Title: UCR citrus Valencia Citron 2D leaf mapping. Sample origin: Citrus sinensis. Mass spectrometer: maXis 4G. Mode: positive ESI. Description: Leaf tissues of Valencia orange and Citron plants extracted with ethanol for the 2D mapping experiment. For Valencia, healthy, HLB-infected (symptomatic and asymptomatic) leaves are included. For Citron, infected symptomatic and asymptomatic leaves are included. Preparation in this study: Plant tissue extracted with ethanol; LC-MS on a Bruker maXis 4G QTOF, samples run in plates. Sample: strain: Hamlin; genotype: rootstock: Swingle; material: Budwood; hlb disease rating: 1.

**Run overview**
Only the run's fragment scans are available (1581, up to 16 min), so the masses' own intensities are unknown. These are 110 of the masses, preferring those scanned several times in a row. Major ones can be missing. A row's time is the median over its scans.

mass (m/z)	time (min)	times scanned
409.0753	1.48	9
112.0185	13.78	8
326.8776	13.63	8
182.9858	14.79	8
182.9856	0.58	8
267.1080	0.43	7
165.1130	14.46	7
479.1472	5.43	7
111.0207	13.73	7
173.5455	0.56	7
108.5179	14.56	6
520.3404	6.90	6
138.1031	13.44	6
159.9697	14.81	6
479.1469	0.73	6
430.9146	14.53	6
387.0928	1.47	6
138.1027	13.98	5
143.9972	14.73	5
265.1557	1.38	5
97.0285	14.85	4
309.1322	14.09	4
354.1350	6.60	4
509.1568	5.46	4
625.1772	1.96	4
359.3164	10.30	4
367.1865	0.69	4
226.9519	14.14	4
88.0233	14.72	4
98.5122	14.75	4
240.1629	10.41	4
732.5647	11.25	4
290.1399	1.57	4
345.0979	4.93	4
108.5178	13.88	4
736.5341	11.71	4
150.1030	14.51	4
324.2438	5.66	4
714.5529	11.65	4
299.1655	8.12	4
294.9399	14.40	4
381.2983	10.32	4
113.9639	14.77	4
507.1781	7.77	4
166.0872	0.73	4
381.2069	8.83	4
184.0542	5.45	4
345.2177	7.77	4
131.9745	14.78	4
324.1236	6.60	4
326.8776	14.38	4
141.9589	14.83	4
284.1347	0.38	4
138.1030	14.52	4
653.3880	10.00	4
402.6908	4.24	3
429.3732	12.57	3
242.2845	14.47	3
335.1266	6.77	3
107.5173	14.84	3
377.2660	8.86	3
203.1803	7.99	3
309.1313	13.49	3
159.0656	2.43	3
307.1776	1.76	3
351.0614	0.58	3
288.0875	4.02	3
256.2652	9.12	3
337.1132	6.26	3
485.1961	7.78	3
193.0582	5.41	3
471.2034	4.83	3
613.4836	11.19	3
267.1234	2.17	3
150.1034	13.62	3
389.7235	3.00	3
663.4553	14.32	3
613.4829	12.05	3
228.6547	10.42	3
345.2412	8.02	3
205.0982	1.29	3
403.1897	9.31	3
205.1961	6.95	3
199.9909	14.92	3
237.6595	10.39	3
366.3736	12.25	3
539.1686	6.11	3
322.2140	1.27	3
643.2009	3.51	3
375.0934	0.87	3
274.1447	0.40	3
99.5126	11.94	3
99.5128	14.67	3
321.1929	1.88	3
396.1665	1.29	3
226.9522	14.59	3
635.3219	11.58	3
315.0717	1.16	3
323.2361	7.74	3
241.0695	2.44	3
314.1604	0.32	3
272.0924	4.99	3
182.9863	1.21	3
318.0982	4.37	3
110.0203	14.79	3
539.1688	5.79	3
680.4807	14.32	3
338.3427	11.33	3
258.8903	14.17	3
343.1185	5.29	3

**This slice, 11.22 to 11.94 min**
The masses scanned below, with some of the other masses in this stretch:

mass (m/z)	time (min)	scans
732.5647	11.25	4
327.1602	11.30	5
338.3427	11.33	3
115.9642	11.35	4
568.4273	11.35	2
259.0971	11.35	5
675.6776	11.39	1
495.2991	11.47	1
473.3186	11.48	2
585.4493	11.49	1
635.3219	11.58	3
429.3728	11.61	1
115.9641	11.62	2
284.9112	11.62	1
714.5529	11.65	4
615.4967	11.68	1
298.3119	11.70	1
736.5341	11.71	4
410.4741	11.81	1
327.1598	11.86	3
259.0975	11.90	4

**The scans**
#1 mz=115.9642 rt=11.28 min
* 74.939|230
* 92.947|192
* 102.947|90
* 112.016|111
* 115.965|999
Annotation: Reads as inorganic or metal-containing ion. A better scan would help confirm this.

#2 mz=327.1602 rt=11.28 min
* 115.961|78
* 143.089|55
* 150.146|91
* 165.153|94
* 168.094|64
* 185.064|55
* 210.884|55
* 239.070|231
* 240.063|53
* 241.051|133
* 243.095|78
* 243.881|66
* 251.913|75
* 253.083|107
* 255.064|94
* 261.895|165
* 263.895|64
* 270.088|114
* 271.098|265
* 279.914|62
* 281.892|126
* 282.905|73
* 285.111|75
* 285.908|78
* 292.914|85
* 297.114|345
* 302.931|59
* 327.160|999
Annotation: Ion formula probably C20H23O4+.

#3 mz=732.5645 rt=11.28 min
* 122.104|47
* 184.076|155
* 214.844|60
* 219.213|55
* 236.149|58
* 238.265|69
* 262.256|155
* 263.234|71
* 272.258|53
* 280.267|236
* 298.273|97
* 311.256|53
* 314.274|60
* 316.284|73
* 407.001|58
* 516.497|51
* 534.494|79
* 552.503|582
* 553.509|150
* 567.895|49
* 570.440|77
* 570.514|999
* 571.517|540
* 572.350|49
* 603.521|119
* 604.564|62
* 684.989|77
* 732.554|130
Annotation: Composition C40H78NO10+; not identified further.
Peak assignments: 184.076 = C12H10NO+; 236.149 = C10H22NO5+; 272.258 = C16H34NO2+; 298.273 = C18H36NO2+; 311.256 = C19H35O3+; 316.284 = C18H38NO3+; 516.497 = C31H66NO4+; 552.503 = C34H66NO4+ (loss of C6H12O6); 570.440 = C32H60NO7+ (loss of C8H18O3); 603.521 = C35H71O7+ (loss of C5H7NO3); 732.554 = C40H78NO10+ (precursor)

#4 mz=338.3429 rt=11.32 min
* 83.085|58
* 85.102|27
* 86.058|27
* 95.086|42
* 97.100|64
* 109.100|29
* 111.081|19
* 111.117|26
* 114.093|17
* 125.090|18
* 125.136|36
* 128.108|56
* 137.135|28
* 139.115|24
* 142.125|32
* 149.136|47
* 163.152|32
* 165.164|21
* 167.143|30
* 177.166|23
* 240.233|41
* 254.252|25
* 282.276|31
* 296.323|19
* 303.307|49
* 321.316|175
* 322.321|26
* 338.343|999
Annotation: Probably FA 22:1 amide, C22H43NO, as [M+H]+.
Peak assignments: 83.085 = C6H11+; 85.102 = C6H13+; 95.086 = C7H11+; 97.100 = C7H13+; 109.100 = C8H13+; 111.081 = C7H11O+; 111.117 = C8H15+; 128.108 = C7H14NO+; 165.164 = C12H21+ (loss of C10H23NO); 167.143 = C11H19O+ (loss of C11H25N); 240.233 = C15H30NO+ (loss of C7H14); 321.316 = C22H41O+ (loss of NH3); 338.343 = C22H44NO+ (precursor)

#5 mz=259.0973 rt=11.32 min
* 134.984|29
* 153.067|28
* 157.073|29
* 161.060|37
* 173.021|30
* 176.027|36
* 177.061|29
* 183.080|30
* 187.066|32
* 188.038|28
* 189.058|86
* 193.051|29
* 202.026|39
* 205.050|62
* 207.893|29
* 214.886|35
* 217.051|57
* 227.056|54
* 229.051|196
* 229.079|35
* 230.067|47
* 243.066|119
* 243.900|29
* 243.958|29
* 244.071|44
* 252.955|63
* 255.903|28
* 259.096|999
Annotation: Ion formula probably C15H15O4+.

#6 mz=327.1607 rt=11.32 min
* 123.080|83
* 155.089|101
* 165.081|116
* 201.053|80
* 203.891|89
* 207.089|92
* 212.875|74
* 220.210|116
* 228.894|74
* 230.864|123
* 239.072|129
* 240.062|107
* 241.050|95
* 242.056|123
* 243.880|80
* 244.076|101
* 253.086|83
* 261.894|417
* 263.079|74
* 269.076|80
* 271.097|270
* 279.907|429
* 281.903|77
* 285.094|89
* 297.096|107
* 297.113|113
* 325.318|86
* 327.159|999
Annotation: Composition C20H23O4+; not identified further. A better scan would help confirm this.

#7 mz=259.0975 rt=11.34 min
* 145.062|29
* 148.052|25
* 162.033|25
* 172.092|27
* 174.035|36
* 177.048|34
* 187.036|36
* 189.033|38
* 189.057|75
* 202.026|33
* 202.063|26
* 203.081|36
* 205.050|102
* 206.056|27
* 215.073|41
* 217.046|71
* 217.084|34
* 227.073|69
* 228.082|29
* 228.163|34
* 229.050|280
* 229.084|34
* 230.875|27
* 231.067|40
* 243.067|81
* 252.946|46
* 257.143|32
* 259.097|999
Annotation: Ion formula probably C15H15O4+.
Peak assignments: 205.050 = C11H9O4+ (loss of C4H6); 229.050 = C13H9O4+ (loss of C2H6); 229.084 = C14H13O3+ (loss of CH2O); 231.067 = C13H11O4+ (loss of C2H4); 243.067 = C14H11O4+ (loss of CH4); 259.097 = C15H15O4+ (precursor)

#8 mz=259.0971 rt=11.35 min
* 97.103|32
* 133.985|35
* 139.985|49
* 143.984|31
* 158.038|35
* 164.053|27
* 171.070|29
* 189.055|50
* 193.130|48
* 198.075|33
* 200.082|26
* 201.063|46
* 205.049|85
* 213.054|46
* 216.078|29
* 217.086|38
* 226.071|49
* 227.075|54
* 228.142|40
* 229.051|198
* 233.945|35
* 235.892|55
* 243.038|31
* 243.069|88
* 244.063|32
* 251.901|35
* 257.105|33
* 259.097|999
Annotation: Ion formula probably C15H15O4+.

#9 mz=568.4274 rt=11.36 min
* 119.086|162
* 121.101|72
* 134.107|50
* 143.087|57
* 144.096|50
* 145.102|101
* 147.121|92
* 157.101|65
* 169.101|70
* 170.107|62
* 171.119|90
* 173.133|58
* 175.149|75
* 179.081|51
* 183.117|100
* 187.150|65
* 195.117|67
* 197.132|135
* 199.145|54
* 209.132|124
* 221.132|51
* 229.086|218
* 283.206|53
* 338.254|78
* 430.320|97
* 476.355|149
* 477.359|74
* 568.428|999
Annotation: Fragments with one fitting formula: 173.133 C13H17+, 157.101 C12H13+, 121.101 C9H13+, 119.086 C9H11+. Formula: undetermined. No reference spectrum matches.

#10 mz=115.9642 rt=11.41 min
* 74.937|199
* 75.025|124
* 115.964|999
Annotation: Reads as inorganic or metal-containing ion. A better scan would help confirm this.

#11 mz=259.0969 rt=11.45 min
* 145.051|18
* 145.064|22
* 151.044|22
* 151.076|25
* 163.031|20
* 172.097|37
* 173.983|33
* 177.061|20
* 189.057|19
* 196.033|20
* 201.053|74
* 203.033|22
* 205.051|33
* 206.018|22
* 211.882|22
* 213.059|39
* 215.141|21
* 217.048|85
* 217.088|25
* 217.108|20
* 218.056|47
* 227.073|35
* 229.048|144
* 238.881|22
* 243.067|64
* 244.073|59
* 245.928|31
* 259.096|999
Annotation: Composition C15H15O4+; not identified further.

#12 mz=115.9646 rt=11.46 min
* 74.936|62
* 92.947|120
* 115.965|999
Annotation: Reads as nickel adduct ion (NiC2H4NO+).

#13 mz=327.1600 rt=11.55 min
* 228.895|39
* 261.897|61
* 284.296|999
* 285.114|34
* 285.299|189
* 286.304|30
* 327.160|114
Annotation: Ion formula probably C20H23O4+. Much of the strong signal is not assigned to this ion.

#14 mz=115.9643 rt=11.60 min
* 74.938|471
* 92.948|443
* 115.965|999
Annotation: Reads as inorganic or metal-containing ion. A better scan would help confirm this.

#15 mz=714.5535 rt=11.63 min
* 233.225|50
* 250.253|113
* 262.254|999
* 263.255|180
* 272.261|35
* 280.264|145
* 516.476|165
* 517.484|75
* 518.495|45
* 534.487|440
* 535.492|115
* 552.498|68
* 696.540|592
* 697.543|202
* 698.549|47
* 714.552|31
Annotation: Tentatively the lipid HexCer 34:2;O3 (C40H75NO9, [M+H]+).
Peak assignments: 233.225 = C17H29+; 250.253 = C17H32N+; 262.254 = C18H32N+; 280.264 = C18H34NO+; 516.476 = C34H62NO2+ (loss of C6H14O7); 517.484 = C31H65O5+ (loss of C9H11NO4); 518.495 = C34H64NO2+ (loss of C6H12O7); 534.487 = C34H64NO3+ (loss of C6H12O6); 552.498 = C34H66NO4+ (loss of C6H10O5); 696.540 = C40H74NO8+ (loss of H2O); 714.552 = C40H76NO9+ (precursor)

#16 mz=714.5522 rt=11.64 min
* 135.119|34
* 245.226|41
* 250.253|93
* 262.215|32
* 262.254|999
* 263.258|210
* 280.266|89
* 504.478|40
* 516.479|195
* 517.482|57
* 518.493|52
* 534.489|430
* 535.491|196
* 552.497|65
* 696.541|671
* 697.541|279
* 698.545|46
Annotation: Tentatively the lipid HexCer 34:2;O3 (C40H75NO9, [M+H]+).
Peak assignments: 245.226 = C18H29+; 250.253 = C17H32N+; 262.254 = C18H32N+; 516.479 = C34H62NO2+ (loss of C6H14O7); 518.493 = C34H64NO2+ (loss of C6H12O7); 534.489 = C34H64NO3+ (loss of C6H12O6); 552.497 = C34H66NO4+ (loss of C6H10O5); 696.541 = C40H74NO8+ (loss of H2O)

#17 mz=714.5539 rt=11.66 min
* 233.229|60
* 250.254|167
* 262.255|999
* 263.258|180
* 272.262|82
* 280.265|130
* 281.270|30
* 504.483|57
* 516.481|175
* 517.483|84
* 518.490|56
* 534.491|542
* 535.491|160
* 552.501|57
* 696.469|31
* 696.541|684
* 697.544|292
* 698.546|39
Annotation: Tentatively the lipid HexCer 34:2;O3 (C40H75NO9, [M+H]+).
Peak assignments: 250.254 = C17H32N+; 262.255 = C18H32N+; 280.265 = C18H34NO+; 516.481 = C34H62NO2+ (loss of C6H14O7); 518.490 = C34H64NO2+ (loss of C6H12O7); 534.491 = C34H64NO3+ (loss of C6H12O6); 535.491 = C38H63O+; 552.501 = C34H66NO4+ (loss of C6H10O5); 696.541 = C40H74NO8+ (loss of H2O)

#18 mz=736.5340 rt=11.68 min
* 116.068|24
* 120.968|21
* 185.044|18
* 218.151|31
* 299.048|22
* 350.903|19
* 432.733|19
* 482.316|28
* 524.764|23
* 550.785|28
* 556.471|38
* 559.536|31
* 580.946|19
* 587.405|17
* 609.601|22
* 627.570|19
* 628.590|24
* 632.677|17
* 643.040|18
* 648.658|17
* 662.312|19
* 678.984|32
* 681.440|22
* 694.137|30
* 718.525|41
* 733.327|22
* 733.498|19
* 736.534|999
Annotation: Elutes with scan 15, and together they fit one molecule, C40H75NO9, as [M+H]+ there and [M+Na]+ here. So this ion is probably C40H75NNaO9+.

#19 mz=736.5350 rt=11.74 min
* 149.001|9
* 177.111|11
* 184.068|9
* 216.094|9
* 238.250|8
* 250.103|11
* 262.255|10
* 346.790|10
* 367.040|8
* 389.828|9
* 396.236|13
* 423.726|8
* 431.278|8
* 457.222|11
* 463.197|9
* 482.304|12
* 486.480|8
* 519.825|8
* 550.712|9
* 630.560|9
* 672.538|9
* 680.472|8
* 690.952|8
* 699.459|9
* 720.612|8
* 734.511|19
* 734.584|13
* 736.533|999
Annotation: Comes out with scan 15, and together they fit one molecule, C40H75NO9, as [M+H]+ there and [M+Na]+ here. The ion is then C40H75NNaO9+.

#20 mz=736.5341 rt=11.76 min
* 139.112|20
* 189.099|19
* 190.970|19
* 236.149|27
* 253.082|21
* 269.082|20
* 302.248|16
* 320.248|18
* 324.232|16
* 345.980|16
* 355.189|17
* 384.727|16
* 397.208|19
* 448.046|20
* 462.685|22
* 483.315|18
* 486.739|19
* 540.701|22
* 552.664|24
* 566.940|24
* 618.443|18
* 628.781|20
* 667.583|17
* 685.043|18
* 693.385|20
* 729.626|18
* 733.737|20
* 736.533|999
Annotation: Comes out with scan 15, and the two masses fit one molecule, C40H75NO9, as [M+H]+ there and [M+Na]+ here. The ion is then C40H75NNaO9+.

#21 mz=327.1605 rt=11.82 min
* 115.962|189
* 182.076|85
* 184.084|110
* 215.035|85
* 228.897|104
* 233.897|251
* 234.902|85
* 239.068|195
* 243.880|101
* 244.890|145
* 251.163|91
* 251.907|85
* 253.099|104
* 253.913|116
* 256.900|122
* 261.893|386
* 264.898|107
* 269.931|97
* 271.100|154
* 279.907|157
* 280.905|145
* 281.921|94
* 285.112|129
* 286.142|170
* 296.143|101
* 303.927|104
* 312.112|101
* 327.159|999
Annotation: Composition C20H23O4+; not identified further. A better scan would help confirm this. Much of the strong signal is not assigned to this ion.

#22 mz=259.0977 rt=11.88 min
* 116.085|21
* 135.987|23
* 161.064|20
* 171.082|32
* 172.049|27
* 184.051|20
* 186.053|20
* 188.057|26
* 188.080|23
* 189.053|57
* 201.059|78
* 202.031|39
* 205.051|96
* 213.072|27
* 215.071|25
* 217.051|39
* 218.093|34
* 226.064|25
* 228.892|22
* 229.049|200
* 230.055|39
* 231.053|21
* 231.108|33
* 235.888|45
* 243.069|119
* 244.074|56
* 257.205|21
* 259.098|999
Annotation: Likely formula C15H14O4 ([M+H]+, ion C15H15O4+).
Peak assignments: 189.053 = C11H9O3+ (loss of C4H6O); 205.051 = C11H9O4+ (loss of C4H6); 215.071 = C13H11O3+ (loss of C2H4O); 217.051 = C12H9O4+ (loss of C3H6); 229.049 = C13H9O4+ (loss of C2H6); 259.098 = C15H15O4+ (precursor)
Chance of each structure for C15H14O4 [M+H]+: Alloxanthoxyletin, COc1cc2oc(=O)ccc2c2c1C=CC(C)(C)O2: 4%; Luvangetin, COc1c2c(cc3ccc(=O)oc13)C=CC(C)(C)O2: 4%; 5-Methoxyseselin, COc1cc2c(c3oc(=O)ccc13)C=CC(C)(C)O2: 4%; other: 88%

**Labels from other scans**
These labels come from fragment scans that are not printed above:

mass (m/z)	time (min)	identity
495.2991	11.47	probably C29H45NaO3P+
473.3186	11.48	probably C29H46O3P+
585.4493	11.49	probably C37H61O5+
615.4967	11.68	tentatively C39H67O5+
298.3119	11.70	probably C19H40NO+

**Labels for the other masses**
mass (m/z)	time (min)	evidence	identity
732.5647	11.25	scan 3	C40H78NO10+
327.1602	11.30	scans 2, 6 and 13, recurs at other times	tentatively C20H23O4+ (perhaps background, or a peak's tail)
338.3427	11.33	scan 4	likely FA 22:1 amide, C22H43NO [M+H]+, usually a lab contaminant
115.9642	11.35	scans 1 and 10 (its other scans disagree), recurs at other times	probably an inorganic or metal-containing ion (perhaps background, or a peak's tail)
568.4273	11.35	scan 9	unknown
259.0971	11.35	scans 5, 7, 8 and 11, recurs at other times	tentatively C15H15O4+ (perhaps background, or a peak's tail)
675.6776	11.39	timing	probably [2M+H]+ of the molecule that gives 338.3427 (likely FA 22:1 amide), usually a lab contaminant
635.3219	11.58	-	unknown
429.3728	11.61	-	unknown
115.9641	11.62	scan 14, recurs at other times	probably an inorganic or metal-containing ion (perhaps background, or a peak's tail)
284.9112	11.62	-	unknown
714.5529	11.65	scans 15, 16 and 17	tentatively HexCer 34:2;O3, C40H75NO9 [M+H]+
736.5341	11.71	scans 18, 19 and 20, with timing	probably [M+Na]+ of the molecule that gives 714.5529 (tentatively HexCer 34:2;O3)
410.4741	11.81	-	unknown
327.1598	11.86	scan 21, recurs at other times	probably C20H23O4+ (the spectrum may be mixed) (perhaps background, or a peak's tail)
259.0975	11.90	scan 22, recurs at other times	probably C15H14O4 [M+H]+ (perhaps background, or a peak's tail)

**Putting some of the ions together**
- At 11.33 min, 2 masses probably come from one molecule, likely FA 22:1 amide (C22H43NO), usually a lab contaminant: 338.3427 [M+H]+ and 675.6776 [2M+H]+.
- At 11.65 min, 2 masses probably come from one molecule, tentatively HexCer 34:2;O3 (C40H75NO9): 714.5529 [M+H]+ and 736.5341 [M+Na]+.